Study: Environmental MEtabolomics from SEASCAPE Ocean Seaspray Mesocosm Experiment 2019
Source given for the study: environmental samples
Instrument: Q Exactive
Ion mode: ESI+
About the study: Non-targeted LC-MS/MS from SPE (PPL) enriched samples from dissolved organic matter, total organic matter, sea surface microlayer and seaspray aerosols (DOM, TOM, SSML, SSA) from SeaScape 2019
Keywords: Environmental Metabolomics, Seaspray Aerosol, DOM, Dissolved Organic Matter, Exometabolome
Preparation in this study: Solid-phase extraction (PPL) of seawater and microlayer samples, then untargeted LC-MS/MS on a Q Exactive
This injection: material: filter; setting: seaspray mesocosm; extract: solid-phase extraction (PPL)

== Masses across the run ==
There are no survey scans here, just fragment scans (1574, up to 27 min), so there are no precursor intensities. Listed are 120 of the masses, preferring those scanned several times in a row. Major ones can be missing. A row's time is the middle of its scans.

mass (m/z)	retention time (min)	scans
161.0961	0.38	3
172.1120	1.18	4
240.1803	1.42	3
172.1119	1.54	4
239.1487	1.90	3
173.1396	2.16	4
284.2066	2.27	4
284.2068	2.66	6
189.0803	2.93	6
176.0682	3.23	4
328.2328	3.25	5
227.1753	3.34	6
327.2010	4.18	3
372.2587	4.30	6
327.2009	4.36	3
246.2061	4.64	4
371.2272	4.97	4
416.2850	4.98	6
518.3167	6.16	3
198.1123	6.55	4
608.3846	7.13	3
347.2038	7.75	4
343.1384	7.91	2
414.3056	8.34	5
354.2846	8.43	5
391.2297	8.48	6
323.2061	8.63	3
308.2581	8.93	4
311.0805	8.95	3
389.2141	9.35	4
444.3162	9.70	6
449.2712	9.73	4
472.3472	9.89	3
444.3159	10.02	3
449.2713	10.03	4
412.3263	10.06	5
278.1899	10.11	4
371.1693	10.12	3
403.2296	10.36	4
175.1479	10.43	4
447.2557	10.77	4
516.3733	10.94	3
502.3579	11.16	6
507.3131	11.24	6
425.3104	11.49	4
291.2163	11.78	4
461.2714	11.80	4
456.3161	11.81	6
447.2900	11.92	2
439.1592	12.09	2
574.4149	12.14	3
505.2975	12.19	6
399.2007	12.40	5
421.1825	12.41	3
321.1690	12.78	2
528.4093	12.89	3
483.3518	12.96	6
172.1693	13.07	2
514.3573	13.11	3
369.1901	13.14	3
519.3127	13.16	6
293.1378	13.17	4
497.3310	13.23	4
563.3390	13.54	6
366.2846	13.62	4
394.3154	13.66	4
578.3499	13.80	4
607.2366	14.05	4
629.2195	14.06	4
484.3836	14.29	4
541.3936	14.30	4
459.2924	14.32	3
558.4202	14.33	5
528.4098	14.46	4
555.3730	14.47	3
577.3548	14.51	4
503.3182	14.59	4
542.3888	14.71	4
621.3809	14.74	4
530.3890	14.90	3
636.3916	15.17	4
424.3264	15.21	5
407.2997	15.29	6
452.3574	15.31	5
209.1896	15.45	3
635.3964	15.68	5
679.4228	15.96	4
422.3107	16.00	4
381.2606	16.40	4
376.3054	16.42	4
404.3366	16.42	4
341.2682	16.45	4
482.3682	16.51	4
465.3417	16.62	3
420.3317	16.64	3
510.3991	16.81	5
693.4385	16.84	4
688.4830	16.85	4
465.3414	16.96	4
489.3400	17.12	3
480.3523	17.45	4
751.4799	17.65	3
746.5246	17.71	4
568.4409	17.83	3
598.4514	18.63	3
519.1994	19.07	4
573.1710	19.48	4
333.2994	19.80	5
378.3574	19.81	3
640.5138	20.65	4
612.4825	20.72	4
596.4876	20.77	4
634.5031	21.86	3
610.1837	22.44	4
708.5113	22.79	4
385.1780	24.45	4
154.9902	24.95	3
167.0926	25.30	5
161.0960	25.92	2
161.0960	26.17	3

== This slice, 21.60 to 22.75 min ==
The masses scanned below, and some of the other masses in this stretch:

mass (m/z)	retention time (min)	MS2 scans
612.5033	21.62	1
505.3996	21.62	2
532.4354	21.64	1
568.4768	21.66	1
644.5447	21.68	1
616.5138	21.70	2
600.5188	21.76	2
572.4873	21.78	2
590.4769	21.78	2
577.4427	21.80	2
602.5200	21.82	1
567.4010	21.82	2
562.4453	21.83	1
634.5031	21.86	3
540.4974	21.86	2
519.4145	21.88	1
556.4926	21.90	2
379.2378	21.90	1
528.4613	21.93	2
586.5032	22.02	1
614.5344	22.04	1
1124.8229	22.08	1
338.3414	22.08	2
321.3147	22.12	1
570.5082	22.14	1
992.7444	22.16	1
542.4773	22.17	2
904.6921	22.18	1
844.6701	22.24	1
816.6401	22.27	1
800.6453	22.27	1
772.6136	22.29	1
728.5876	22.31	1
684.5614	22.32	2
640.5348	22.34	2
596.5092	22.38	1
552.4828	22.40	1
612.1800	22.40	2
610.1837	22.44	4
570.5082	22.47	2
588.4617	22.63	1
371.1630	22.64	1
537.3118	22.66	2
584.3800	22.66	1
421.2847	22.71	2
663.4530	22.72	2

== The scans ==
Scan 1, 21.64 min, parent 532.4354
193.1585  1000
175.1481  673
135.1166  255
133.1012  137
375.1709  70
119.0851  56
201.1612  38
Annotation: Ion C33H58NO4+, likely [M+NH4]+ of C33H54O4; structure open. Confidence 0.78.

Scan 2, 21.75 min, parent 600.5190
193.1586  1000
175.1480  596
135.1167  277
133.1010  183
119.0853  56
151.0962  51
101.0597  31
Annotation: Formula C35H66O6 ([M+NH4]+), rings plus double bonds: 3. No structure assigned.

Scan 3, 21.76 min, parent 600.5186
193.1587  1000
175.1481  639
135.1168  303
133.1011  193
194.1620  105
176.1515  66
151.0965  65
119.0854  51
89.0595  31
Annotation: Candidate ion formulas, none certain: C35H70NO6+, score 0.89. If right, neutral C35H66O6, [M+NH4]+. Assuming C35H70NO6+: peaks explained: 193.1587 C13H21O+, 175.1481 C13H19+, 135.1168 C10H15+, 133.1011 C10H13+. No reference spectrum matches.

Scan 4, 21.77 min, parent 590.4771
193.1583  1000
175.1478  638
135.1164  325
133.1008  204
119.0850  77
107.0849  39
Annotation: C36H64NO5+ fits the precursor's mass; [M+NH4]+ of C36H60O5. Structure not assigned.

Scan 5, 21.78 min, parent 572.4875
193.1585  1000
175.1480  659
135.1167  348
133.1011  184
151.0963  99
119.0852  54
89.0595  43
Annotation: Best ion formula, uncertain: C33H66NO6+. Another ion of the same compound would help confirm this. Confidence 0.83.

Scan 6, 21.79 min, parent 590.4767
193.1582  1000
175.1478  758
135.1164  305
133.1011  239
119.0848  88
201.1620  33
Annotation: Assigned product ions: 193.1582 C13H21O+, 175.1478 C13H19+. Precursor ion composition C36H64NO5+; no structure assigned.

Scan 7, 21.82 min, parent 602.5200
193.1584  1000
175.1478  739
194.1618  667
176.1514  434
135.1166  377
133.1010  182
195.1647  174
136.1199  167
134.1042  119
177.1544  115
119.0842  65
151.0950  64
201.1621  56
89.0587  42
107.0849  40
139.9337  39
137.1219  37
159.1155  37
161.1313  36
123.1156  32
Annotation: By mass alone: 135.1166 C10H15+, 133.1010 C10H13+. No confident formula. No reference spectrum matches.

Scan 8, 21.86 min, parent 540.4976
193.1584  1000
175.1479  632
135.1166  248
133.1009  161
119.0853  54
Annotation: Best ion formula, uncertain: C33H66NO4+. Confidence 0.86.

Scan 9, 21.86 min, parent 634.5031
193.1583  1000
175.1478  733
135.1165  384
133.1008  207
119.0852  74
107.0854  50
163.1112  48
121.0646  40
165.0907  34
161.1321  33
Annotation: Formula only (level 4): C38H64O6, [M+NH4]+.

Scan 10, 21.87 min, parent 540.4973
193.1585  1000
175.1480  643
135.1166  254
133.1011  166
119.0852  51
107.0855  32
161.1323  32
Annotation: Fragment formulas: 193.1585 C13H21O+, 175.1480 C13H19+, 135.1166 C10H15+, 133.1011 C10H13+. Best ion formula, uncertain: C33H66NO4+. Confidence 0.86.

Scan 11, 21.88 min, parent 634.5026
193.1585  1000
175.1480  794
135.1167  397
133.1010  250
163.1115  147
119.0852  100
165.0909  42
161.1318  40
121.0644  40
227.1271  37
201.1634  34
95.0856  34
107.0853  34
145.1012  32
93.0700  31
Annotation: Candidate ion formulas, none certain: C38H68NO6+, score 0.85. If right, neutral C38H64O6, [M+NH4]+. Assuming C38H68NO6+: fragments: 193.1585 C13H21O+, 175.1480 C13H19+, 135.1167 C10H15+. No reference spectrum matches.

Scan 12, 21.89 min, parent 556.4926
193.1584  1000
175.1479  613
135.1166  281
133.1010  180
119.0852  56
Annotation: C33H66NO5+ fits the precursor's mass; [M+NH4]+ of C33H62O5. Structure not assigned.

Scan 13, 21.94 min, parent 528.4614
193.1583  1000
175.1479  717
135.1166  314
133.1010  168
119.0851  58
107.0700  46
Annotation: Fragments: 193.1583 C13H21O+, 175.1479 C13H19+, 135.1166 C10H15+, 133.1010 C10H13+, 119.0851 C9H11+, 107.0700 C4H11O3+. Best ion formula, uncertain: C31H62NO5+. Confidence 0.57.

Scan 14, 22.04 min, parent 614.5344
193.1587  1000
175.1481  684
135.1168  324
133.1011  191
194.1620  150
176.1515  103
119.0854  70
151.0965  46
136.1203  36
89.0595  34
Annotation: Assigned ions: 193.1587 C13H21O+, 175.1481 C13H19+, 135.1168 C10H15+, 133.1011 C10H13+. Best ion formula, uncertain: C36H72NO6+. Confidence 0.58.

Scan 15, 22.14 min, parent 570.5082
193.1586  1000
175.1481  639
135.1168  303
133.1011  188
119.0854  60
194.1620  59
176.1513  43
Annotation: Candidate ion formulas, none certain: C34H68NO5+, score 0.89. If right, neutral C34H64O5, [M+NH4]+. Assuming C34H68NO5+: peaks explained: 193.1586 C13H21O+, 175.1481 C13H19+, 135.1168 C10H15+. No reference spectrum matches.

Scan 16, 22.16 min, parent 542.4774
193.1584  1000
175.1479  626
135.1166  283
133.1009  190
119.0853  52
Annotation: Formula only (level 4): C32H60O5, [M+NH4]+.

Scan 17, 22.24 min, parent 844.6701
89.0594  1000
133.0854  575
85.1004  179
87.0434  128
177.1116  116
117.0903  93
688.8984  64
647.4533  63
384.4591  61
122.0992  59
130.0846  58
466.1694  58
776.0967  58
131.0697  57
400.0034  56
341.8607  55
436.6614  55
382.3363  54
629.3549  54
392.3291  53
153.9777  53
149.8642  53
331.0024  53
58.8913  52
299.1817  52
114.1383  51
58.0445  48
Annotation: Best ion formula, uncertain: C44H94NO13+. Confidence 0.62. Likely class: Organooxygen compounds.

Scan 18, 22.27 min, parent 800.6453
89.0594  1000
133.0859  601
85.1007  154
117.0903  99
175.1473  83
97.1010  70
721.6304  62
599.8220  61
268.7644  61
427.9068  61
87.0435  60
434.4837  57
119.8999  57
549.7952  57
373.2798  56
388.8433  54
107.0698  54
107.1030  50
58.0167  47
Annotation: Best ion formula, uncertain: C42H90NO12+. Confidence 0.51.

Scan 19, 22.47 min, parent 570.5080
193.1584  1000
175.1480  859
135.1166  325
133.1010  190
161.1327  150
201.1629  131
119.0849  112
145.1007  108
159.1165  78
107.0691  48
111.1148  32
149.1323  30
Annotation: C34H68NO5+ fits the precursor's mass; [M+NH4]+ of C34H64O5. Structure not assigned.

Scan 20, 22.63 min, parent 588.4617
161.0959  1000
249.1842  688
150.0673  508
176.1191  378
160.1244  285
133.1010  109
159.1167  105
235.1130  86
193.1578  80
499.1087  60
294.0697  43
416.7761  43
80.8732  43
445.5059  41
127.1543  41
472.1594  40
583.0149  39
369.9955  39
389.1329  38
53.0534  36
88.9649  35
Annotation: By mass alone: 159.1167 C12H15+, 133.1010 C10H13+. Candidate ion formulas, none certain: C36H62NO5+, score 0.78. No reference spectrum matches.

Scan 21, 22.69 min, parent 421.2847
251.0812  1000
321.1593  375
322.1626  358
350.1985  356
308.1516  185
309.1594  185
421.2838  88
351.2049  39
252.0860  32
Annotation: Ion C27H37N2O2+, likely [M+H]+ of C27H36N2O2; structure open. Confidence 1.00. Likely class: Anthracenes.
Chance of each structure for C27H36N2O2 [M+H]+: 1-(2-ethylhexylamino)-4-(pentylamino)anthracene-9,10-dione, CCCCCNc1ccc(NCC(CC)CCCC)c2c1C(=O)c1ccccc1C2=O (0.10); CCCCCCCCNc1ccc(NCCCCC)c2c1C(=O)c1ccccc1C2=O (in silico) (0.09); CCCCC(CC)CNc1ccc(NCCC(C)C)c2c1C(=O)c1ccccc1C2=O (0.09); something else (0.72)

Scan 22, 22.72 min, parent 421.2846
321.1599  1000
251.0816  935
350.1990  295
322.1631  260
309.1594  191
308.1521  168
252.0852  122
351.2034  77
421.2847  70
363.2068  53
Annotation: Assigned ions: 321.1599 C20H21N2O2+, 309.1594 C19H21N2O2+, 251.0816 C15H11N2O2+. Ion C27H37N2O2+, likely [M+H]+ of C27H36N2O2; structure open. Confidence 0.99. Likely class: Anthracenes.
Chance of each structure for C27H36N2O2 [M+H]+: 1-(2-ethylhexylamino)-4-(pentylamino)anthracene-9,10-dione, CCCCCNc1ccc(NCC(CC)CCCC)c2c1C(=O)c1ccccc1C2=O (0.10); CCCCCCCCNc1ccc(NCCCCC)c2c1C(=O)c1ccccc1C2=O (in silico) (0.09); CCCCC(CC)CNc1ccc(NCCC(C)C)c2c1C(=O)c1ccccc1C2=O (0.09); something else (0.72)

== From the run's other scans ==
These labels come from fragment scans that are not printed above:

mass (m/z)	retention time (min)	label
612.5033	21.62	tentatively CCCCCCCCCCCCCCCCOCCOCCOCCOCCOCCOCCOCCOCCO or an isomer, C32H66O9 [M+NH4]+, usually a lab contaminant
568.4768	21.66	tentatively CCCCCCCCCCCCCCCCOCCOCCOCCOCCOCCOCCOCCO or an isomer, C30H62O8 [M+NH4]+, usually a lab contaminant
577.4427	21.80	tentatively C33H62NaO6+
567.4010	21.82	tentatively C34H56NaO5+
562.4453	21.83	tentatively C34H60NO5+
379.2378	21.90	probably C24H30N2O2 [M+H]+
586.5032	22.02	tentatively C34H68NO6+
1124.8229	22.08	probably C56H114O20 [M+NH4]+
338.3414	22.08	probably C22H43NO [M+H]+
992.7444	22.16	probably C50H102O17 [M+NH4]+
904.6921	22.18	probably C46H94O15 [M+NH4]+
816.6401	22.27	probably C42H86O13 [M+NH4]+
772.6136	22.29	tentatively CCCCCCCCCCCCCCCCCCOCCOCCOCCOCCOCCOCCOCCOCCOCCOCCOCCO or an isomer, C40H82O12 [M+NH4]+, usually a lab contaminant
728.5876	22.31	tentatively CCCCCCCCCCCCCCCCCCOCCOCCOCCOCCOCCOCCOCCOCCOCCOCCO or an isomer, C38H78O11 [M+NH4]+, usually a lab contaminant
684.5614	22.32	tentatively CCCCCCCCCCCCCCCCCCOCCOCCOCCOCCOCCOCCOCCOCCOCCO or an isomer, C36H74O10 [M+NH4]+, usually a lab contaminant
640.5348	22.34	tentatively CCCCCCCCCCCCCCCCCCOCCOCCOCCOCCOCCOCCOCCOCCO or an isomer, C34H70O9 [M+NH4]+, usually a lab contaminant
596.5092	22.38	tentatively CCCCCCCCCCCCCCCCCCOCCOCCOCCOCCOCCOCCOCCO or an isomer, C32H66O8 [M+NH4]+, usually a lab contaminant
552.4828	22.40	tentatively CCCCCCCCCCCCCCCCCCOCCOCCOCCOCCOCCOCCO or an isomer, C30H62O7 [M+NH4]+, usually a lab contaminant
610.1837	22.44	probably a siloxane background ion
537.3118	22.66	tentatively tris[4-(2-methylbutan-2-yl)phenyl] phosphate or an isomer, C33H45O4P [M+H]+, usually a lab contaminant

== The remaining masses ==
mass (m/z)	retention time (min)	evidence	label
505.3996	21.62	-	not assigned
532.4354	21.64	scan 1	probably C33H54O4 [M+NH4]+
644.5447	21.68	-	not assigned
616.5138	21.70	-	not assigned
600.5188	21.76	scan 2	probably C35H66O6 [M+NH4]+
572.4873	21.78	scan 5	tentatively C33H66NO6+
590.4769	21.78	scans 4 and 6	probably C36H60O5 [M+NH4]+
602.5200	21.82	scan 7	not assigned
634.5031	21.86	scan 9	probably C38H64O6 [M+NH4]+
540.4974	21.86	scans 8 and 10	tentatively C33H66NO4+
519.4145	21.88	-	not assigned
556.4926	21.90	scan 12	probably C33H62O5 [M+NH4]+
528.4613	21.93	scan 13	tentatively C31H62NO5+
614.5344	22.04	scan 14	tentatively C36H72NO6+
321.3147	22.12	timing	probably [M+H-NH3]+ of the molecule that gives 338.3414 (C22H43NO)
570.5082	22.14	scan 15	not assigned
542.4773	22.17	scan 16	probably C32H60O5 [M+NH4]+
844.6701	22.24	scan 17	tentatively C44H94NO13+
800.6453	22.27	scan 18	tentatively C42H90NO12+
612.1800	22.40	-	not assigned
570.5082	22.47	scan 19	probably C34H64O5 [M+NH4]+
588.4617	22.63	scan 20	not assigned
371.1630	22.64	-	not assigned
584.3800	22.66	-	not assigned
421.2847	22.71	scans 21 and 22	probably C27H36N2O2 [M+H]+
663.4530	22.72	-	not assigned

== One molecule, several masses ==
- At 22.08 min, 2 masses probably come from one molecule, C22H43NO: 338.3414 [M+H]+ and 321.3147 [M+H-NH3]+.